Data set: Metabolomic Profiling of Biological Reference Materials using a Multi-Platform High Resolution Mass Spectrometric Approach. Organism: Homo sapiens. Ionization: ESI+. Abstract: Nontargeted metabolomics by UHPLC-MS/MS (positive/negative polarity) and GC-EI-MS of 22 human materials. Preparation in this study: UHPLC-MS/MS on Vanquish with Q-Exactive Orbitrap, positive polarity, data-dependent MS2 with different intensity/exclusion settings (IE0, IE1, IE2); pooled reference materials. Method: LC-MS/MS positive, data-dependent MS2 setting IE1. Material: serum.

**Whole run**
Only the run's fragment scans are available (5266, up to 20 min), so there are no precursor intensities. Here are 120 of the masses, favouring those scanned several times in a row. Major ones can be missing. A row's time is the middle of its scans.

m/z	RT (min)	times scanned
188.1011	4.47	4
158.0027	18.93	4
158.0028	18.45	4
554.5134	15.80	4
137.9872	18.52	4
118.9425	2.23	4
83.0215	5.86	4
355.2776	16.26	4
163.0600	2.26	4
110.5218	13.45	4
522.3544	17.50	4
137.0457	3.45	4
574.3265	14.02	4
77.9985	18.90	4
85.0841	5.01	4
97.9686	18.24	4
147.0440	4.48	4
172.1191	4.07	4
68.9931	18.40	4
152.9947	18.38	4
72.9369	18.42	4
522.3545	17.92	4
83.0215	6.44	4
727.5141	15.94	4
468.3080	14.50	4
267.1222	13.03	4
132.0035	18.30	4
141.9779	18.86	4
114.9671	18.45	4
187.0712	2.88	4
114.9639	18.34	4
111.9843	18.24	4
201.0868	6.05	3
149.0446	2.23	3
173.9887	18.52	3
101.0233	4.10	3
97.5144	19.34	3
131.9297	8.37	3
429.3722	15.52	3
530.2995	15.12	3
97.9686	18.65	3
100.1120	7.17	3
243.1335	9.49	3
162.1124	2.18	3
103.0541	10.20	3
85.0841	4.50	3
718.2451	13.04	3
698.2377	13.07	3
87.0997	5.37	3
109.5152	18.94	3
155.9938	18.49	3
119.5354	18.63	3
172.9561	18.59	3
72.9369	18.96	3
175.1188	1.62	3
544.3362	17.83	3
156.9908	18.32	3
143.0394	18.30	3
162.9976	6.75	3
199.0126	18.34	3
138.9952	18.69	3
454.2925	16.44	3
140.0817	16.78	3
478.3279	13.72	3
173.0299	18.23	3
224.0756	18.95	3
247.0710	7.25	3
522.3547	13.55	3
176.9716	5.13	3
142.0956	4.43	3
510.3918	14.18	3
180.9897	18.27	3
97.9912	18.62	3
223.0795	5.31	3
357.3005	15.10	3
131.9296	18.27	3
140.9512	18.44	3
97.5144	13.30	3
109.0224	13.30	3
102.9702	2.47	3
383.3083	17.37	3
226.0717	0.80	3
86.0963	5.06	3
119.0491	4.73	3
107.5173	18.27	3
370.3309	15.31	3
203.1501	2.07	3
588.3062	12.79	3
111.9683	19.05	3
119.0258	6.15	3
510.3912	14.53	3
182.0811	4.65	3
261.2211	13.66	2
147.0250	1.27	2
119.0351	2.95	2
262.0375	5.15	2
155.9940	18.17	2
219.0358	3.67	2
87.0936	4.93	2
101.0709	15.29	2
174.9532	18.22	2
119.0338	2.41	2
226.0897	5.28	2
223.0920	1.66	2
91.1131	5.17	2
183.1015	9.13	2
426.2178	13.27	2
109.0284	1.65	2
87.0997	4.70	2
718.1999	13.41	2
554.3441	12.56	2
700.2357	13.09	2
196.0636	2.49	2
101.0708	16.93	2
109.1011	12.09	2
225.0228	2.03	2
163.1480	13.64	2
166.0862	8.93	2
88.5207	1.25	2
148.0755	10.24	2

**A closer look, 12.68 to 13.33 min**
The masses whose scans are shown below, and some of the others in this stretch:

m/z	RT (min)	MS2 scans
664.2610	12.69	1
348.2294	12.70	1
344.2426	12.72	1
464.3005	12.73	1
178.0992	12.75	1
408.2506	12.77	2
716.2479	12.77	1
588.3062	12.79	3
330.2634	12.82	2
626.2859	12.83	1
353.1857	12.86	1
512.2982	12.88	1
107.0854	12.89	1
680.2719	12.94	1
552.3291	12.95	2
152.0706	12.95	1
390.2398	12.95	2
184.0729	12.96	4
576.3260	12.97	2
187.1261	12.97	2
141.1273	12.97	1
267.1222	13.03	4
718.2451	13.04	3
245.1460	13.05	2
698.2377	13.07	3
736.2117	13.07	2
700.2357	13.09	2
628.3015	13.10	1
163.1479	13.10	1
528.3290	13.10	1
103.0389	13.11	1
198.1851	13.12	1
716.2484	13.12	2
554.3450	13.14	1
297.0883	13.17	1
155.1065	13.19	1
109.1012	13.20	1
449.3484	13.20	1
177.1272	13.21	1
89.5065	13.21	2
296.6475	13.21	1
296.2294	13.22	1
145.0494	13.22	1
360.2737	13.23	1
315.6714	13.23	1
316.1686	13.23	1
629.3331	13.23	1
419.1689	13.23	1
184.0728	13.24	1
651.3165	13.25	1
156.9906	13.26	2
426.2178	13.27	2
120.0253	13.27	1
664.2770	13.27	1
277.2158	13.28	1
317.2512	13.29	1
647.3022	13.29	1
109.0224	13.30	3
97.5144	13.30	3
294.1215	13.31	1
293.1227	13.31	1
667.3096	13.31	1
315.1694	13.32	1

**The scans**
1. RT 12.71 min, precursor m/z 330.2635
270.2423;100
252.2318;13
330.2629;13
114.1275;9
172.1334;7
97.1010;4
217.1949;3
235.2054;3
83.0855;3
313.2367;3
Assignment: The ion is C18H36NO4+.
Peak assignments:
330.2629 C18H36NO4+ precursor
270.2423 C16H32NO2+ (C2H4O2 lost)
252.2318 C16H30NO+ (C2H6O3 lost)
172.1334 C9H18NO2+
114.1275 C7H16N+
97.1010 C7H13+

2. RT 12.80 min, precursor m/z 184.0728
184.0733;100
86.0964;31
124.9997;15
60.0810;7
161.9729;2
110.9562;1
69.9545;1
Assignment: [M]+ of C5H15NO4P: Phosphocholine, C[N+](C)(C)CCOP(=O)([O-])O.
Possible structures for C5H14NO4P [M]+ (probability):
Phosphocholine, C[N+](C)(C)CCOP(=O)([O-])O (0.95)
none of these (0.05)
Peak assignments:
184.0733 C5H15NO4P+ precursor
124.9997 C2H6O4P+ (C3H9N lost)
86.0964 C5H12N+ (H3PO4 lost)
60.0810 C3H10N+ protonated trimethylamine

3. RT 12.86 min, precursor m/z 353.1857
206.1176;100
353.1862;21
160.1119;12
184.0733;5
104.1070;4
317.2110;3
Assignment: Ion C21H25N2O3+, likely [M+H]+ of C21H24N2O3; structure open.
Possible structures for C21H24N2O3 [M+H]+ (probability):
NC(Cc1ccccc1)C(=O)N1CCC(C(=O)O)(c2ccccc2)CC1 (in silico) (0.14)
CC1(C)NC(Cc2ccccc2)C(=O)N1C(Cc1ccccc1)C(=O)O (0.04)
none of these (0.82)
Peak assignments:
353.1862 C21H25N2O3+ precursor
206.1176 C12H16NO2+
160.1119 C11H14N+

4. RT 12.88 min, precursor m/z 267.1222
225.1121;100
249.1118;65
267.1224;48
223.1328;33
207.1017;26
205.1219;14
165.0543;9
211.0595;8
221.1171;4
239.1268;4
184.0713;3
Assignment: The ion is C14H19O5+.
Peak assignments:
267.1224 C14H19O5+ precursor
249.1118 C14H17O4+ (H2O lost)
225.1121 C12H17O4+ (C2H2O lost)
223.1328 C13H19O3+ (CO2 lost)
221.1171 C13H17O3+ (CH2O2 lost)
211.0595 C10H11O5+ (C4H8 lost)
207.1017 C12H15O3+ (C2H4O2 lost)
205.1219 C13H17O2+ (CH2O3 lost)
165.0543 C9H9O3+

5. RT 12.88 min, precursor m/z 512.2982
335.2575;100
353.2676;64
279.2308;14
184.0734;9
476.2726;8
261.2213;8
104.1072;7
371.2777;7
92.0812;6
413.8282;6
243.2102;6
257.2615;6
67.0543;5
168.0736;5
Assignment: The ion is C23H47NO9P+. Class: Glycerophospholipids.
Peak assignments:
371.2777 C21H39O5+
353.2676 C21H37O4+
335.2575 C21H35O3+
279.2308 C18H31O2+
261.2213 C18H29O+
243.2102 C18H27+
184.0734 C5H15NO4P+
104.1072 C5H14NO+
67.0543 C5H7+

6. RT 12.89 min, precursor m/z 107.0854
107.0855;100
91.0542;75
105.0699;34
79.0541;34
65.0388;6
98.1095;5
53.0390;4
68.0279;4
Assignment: The ion is C8H11+.
Peak assignments:
107.0855 C8H11+ precursor
91.0542 C7H7+ (CH4 lost)
79.0541 C6H7+ (C2H4 lost)
65.0388 C5H5+ (C3H6 lost)
53.0390 C4H5+ (C4H6 lost)

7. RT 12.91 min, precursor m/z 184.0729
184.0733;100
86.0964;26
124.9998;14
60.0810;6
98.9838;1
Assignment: The ion is C5H15NO4P+.
Peak assignments:
184.0733 C5H15NO4P+ precursor
124.9998 C2H6O4P+ (C3H9N lost)
86.0964 C5H12N+ (H3PO4 lost)
60.0810 C3H10N+

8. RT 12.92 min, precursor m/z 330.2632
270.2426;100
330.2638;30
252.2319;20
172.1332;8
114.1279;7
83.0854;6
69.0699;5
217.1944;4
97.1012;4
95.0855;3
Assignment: Ion C18H36NO4+, likely [M+H]+ of C18H35NO4; structure open.
Peak assignments:
330.2638 C18H36NO4+ precursor
270.2426 C16H32NO2+ (C2H4O2 lost)
252.2319 C16H30NO+ (C2H6O3 lost)
217.1944 C16H25+
172.1332 C9H18NO2+
114.1279 C7H16N+
97.1012 C7H13+
83.0854 C6H11+
69.0699 C5H9+

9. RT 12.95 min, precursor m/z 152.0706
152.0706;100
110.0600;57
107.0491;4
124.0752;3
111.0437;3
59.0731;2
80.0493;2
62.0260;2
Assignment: The ion is C8H10NO2+.
Peak assignments:
152.0706 C8H10NO2+ precursor
124.0752 C7H10NO+ (CO lost)
111.0437 C6H7O2+ (C2H3N lost)
110.0600 C6H8NO+ (C2H2O lost)
107.0491 C7H7O+ (CH3NO lost)

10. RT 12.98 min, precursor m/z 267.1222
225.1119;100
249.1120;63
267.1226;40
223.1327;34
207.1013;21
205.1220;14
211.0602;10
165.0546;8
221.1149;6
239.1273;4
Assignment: The ion is C14H19O5+.
Peak assignments:
267.1226 C14H19O5+ precursor
249.1120 C14H17O4+ (H2O lost)
225.1119 C12H17O4+ (C2H2O lost)
223.1327 C13H19O3+ (CO2 lost)
211.0602 C10H11O5+ (C4H8 lost)
207.1013 C12H15O3+ (C2H4O2 lost)
205.1220 C13H17O2+ (CH2O3 lost)
165.0546 C9H9O3+

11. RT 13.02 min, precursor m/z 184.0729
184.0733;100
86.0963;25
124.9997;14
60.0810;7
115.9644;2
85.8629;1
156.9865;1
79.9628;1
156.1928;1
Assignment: [M]+ of C5H15NO4P: Phosphocholine, C[N+](C)(C)CCOP(=O)([O-])O.
Possible structures for C5H14NO4P [M]+ (probability):
Phosphocholine, C[N+](C)(C)CCOP(=O)([O-])O (0.94)
none of these (0.06)
Peak assignments:
184.0733 C5H15NO4P+ precursor
124.9997 C2H6O4P+ (C3H9N lost)
86.0963 C5H12N+ (H3PO4 lost)
60.0810 C3H10N+ protonated trimethylamine

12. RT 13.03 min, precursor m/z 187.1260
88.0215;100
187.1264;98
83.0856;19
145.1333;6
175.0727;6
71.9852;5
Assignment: Ion C9H19N2S+, likely [M+H]+ of C9H18N2S; structure open.
Possible structures for C9H18N2S [M+H]+ (probability):
3-cyclohexyl-1,1-dimethylthiourea, CN(C)C(=S)NC1CCCCC1 (0.08)
3-butyl-2,3,6,7-tetrahydro-1,4-thiazepin-5-amine, CCCCC1CSCCC(N)=N1 (0.04)
CSCC(N)=NC1CCCCC1 (in silico) (0.03)
none of these (0.85)
Peak assignments:
187.1264 C9H19N2S+ precursor
88.0215 C3H6NS+ (C6H13N lost)
83.0856 C6H11+

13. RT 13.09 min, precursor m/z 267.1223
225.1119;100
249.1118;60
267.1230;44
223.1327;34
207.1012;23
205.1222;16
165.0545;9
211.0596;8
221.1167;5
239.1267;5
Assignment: The ion is C14H19O5+.
Peak assignments:
267.1230 C14H19O5+ precursor
249.1118 C14H17O4+ (H2O lost)
239.1267 C13H19O4+ (CO lost)
225.1119 C12H17O4+ (C2H2O lost)
223.1327 C13H19O3+ (CO2 lost)
221.1167 C13H17O3+ (CH2O2 lost)
211.0596 C10H11O5+ (C4H8 lost)
207.1012 C12H15O3+ (C2H4O2 lost)
205.1222 C13H17O2+ (CH2O3 lost)
165.0545 C9H9O3+

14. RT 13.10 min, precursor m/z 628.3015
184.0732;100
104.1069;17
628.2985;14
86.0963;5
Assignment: Small ions: 104.1069 C5H14NO+. Often a marker: 104.1069 (choline); isomers are possible. Formula candidates: C34H47NO8P+ 0.49. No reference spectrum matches.

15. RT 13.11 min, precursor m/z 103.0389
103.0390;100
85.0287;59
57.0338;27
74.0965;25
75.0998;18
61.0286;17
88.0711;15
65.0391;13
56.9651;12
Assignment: Ion C4H7O3+, likely [M+H]+ of C4H6O3; structure open.
Possible structures for C4H6O3 [M+H]+ (probability):
Acetoacetic acid, CC(=O)CC(=O)O (0.18)
Succinic acid semialdehyde, O=CCCC(=O)O (0.11)
2-Oxobutyric acid, CCC(=O)C(=O)O (0.05)
none of these (0.66)
Peak assignments:
103.0390 C4H7O3+ precursor
85.0287 C4H5O2+ (H2O lost)
61.0286 C2H5O2+ (C2H2O lost)
57.0338 C3H5O+ (CH2O2 lost)

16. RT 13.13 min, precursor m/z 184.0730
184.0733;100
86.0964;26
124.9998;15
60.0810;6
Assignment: The ion is C5H15NO4P+. May be an in-source fragment.
Peak assignments:
184.0733 C5H15NO4P+ precursor
124.9998 C2H6O4P+ (C3H9N lost)
86.0964 C5H12N+ (H3PO4 lost)
60.0810 C3H10N+

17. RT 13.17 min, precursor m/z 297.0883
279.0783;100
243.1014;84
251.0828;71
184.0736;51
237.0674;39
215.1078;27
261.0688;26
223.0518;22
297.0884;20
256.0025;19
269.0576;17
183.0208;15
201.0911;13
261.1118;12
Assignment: Neutral losses: H2O to 279.0783, C2H4 to 269.0576, CH2O2 to 251.0828, C2H4O2 to 237.0674. Formula: undetermined. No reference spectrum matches.

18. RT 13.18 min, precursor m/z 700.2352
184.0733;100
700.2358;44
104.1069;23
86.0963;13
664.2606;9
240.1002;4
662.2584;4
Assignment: Small ions: 104.1069 C5H14NO+, 86.0963 C5H12N+. Often a marker: 104.1069 (choline); isomers are possible. Formula: undetermined. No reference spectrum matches.

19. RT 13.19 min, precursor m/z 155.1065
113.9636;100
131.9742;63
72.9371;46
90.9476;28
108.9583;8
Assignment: The ion is C9H15O2+. This scan alone may not settle the call. Some main peaks are unassigned, so the spectrum may be mixed.

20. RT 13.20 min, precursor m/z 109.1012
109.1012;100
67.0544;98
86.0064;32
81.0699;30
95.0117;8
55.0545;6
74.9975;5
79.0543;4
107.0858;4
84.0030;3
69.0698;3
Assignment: Ion formula probably C8H13+.
Peak assignments:
109.1012 C8H13+ precursor
81.0699 C6H9+ (C2H4 lost)
79.0543 C6H7+ (C2H6 lost)
67.0544 C5H7+ (C3H6 lost)
55.0545 C4H7+ (C4H6 lost)

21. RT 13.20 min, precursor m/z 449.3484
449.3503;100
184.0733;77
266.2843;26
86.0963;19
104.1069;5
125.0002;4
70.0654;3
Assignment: Small ions: 104.1069 C5H14NO+, 86.0963 C5H12N+. Formula: undetermined. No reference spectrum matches.

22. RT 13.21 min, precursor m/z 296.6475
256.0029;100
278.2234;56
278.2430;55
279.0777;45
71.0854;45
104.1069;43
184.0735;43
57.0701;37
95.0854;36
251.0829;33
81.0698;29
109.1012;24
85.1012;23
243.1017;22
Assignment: Small ions: 95.0854 C7H11+, 85.1012 C6H13+, 81.0698 C6H9+, 71.0854 C5H11+, 57.0701 C4H9+. Formula: undetermined. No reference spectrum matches.

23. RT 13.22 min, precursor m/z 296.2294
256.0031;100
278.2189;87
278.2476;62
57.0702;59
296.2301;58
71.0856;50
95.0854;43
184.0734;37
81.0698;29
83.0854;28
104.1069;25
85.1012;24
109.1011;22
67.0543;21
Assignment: Neutral losses: H2O to 278.2189. Small ions: 104.1069 C5H14NO+, 95.0854 C7H11+, 85.1012 C6H13+, 83.0854 C6H11+, 81.0698 C6H9+, 71.0856 C5H11+, 67.0543 C5H7+, 57.0702 C4H9+. Often a marker: 104.1069 (choline); isomers are possible. Formula: undetermined. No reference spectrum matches.

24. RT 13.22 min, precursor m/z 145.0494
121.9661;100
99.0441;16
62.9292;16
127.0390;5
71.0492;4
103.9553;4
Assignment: The ion is C6H9O4+. May be an in-source fragment. Some main peaks are unassigned, so the spectrum may be mixed.

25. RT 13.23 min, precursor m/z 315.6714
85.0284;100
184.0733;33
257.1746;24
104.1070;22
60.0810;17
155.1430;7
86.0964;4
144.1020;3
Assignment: Small ions: 104.1070 C5H14NO+, 85.0284 C4H5O2+, 60.0810 C3H10N+. Often a marker: 104.1070 (choline), 85.0284 (the acylcarnitine marker); isomers are possible. Formula: undetermined. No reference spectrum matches.

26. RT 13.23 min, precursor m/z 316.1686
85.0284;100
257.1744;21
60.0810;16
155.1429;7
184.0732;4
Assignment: Small ions: 155.1429 C10H19O+, 85.0284 C4H5O2+, 60.0810 C3H10N+. Often a marker: 85.0284 (the acylcarnitine marker); isomers are possible. Formula candidates: C14H26N3O3S+ 0.34. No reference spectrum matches.

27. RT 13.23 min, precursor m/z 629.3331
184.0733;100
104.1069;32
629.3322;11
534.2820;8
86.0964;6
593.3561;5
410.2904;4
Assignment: Small ions: 104.1069 C5H14NO+, 86.0964 C5H12N+. Often a marker: 104.1069 (choline); isomers are possible. Formula: undetermined. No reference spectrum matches.

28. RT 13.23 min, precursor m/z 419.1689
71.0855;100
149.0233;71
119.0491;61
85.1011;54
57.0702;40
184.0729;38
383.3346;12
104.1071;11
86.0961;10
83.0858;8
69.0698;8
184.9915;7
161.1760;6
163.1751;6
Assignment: Small ions: 161.1760 C7H21N4+, 104.1071 C5H14NO+, 86.0961 C5H12N+, 85.1011 C6H13+, 83.0858 C6H11+, 71.0855 C5H11+, 69.0698 C5H9+, 57.0702 C4H9+. Formula candidates: C16H28N4O7P+ 0.12. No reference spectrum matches.

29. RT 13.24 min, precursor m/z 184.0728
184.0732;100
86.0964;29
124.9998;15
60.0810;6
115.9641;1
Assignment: The ion is C5H15NO4P+.
Peak assignments:
184.0732 C5H15NO4P+ precursor
124.9998 C2H6O4P+ (C3H9N lost)
86.0964 C5H12N+ (H3PO4 lost)
60.0810 C3H10N+

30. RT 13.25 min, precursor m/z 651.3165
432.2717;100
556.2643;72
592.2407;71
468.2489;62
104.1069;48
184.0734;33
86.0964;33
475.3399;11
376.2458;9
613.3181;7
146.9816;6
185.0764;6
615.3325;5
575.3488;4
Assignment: Small ions: 104.1069 C5H14NO+, 86.0964 C5H12N+. Often a marker: 104.1069 (choline); isomers are possible. Formula: undetermined. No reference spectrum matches.

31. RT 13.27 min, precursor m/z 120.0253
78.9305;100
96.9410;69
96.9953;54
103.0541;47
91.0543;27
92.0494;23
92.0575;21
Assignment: Formula: undetermined. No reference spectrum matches.

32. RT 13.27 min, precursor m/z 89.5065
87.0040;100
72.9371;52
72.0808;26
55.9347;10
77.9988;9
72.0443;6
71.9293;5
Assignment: Formula: undetermined. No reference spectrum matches.

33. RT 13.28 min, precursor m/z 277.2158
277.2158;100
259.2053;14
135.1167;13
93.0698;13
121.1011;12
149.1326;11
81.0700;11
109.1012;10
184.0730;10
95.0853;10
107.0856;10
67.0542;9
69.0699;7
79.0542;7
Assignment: Neutral losses: H2O to 259.2053. Small ions: 149.1326 C11H17+, 135.1167 C10H15+, 121.1011 C9H13+, 109.1012 C8H13+, 107.0856 C8H11+, 95.0853 C7H11+, 93.0698 C7H9+, 81.0700 C6H9+, 79.0542 C6H7+, 69.0699 C5H9+, 67.0542 C5H7+. Formula: undetermined. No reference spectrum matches.

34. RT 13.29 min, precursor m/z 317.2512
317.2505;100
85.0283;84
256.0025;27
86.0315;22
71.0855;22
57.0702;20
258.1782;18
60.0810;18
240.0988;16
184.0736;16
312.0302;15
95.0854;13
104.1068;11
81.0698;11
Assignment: Ion formula probably C17H34NO4+. The selected precursor is its M+1 isotope peak.

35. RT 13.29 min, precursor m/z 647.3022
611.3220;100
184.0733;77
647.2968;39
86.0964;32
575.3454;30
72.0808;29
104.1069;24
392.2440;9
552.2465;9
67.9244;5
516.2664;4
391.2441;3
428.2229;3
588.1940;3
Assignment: Small ions: 104.1069 C5H14NO+, 86.0964 C5H12N+, 72.0808 C4H10N+. Often a marker: 104.1069 (choline); isomers are possible. Formula: undetermined. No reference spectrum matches.

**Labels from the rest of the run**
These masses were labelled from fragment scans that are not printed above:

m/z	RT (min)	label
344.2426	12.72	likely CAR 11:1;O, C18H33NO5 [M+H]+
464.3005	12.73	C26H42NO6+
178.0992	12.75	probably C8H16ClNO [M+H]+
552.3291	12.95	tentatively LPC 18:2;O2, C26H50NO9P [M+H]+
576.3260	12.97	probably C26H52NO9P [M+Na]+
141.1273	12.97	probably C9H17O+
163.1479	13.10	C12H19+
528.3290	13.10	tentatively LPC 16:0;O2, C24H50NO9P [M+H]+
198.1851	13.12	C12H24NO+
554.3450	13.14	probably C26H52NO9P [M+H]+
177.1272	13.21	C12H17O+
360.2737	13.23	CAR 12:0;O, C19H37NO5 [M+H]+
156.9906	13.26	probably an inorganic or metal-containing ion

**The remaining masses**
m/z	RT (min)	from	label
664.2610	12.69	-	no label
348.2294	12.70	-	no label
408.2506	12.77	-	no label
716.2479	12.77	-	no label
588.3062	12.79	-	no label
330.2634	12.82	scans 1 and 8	probably C18H35NO4 [M+H]+
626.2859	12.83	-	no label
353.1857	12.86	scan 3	probably C21H24N2O3 [M+H]+
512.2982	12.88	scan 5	C23H47NO9P+
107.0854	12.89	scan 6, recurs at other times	C8H11+ (perhaps background, or a peak's tail)
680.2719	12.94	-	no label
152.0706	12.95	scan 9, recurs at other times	C8H10NO2+ (perhaps background, or a peak's tail)
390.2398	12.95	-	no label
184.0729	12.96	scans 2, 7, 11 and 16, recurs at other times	Phosphocholine, C5H15NO4P [M]+ (perhaps background, or a peak's tail)
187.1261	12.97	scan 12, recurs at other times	probably C9H18N2S [M+H]+ (perhaps background, or a peak's tail)
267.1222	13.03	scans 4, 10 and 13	C14H19O5+
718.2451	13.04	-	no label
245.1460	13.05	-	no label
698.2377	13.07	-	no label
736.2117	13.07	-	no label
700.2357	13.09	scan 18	no label
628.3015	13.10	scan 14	no label
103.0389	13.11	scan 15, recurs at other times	probably C4H6O3 [M+H]+ (perhaps background, or a peak's tail)
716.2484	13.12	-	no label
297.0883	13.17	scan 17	no label
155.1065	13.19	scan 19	probably C9H15O2+ (the spectrum may be mixed)
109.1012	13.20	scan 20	tentatively C8H13+
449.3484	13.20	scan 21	no label
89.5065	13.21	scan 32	no label
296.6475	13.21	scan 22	no label
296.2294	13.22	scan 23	no label
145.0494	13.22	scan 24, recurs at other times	probably C6H9O4+ (the spectrum may be mixed) (perhaps background, or a peak's tail)
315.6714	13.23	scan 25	no label
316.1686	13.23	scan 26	no label
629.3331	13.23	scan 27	no label
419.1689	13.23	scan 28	no label
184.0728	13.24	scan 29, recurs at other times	C5H15NO4P+ (perhaps background, or a peak's tail)
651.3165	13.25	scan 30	no label
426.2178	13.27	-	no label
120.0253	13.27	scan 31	no label
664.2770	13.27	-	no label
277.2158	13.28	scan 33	no label
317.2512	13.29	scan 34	perhaps an isotope peak of C17H34NO4+
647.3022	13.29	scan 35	no label
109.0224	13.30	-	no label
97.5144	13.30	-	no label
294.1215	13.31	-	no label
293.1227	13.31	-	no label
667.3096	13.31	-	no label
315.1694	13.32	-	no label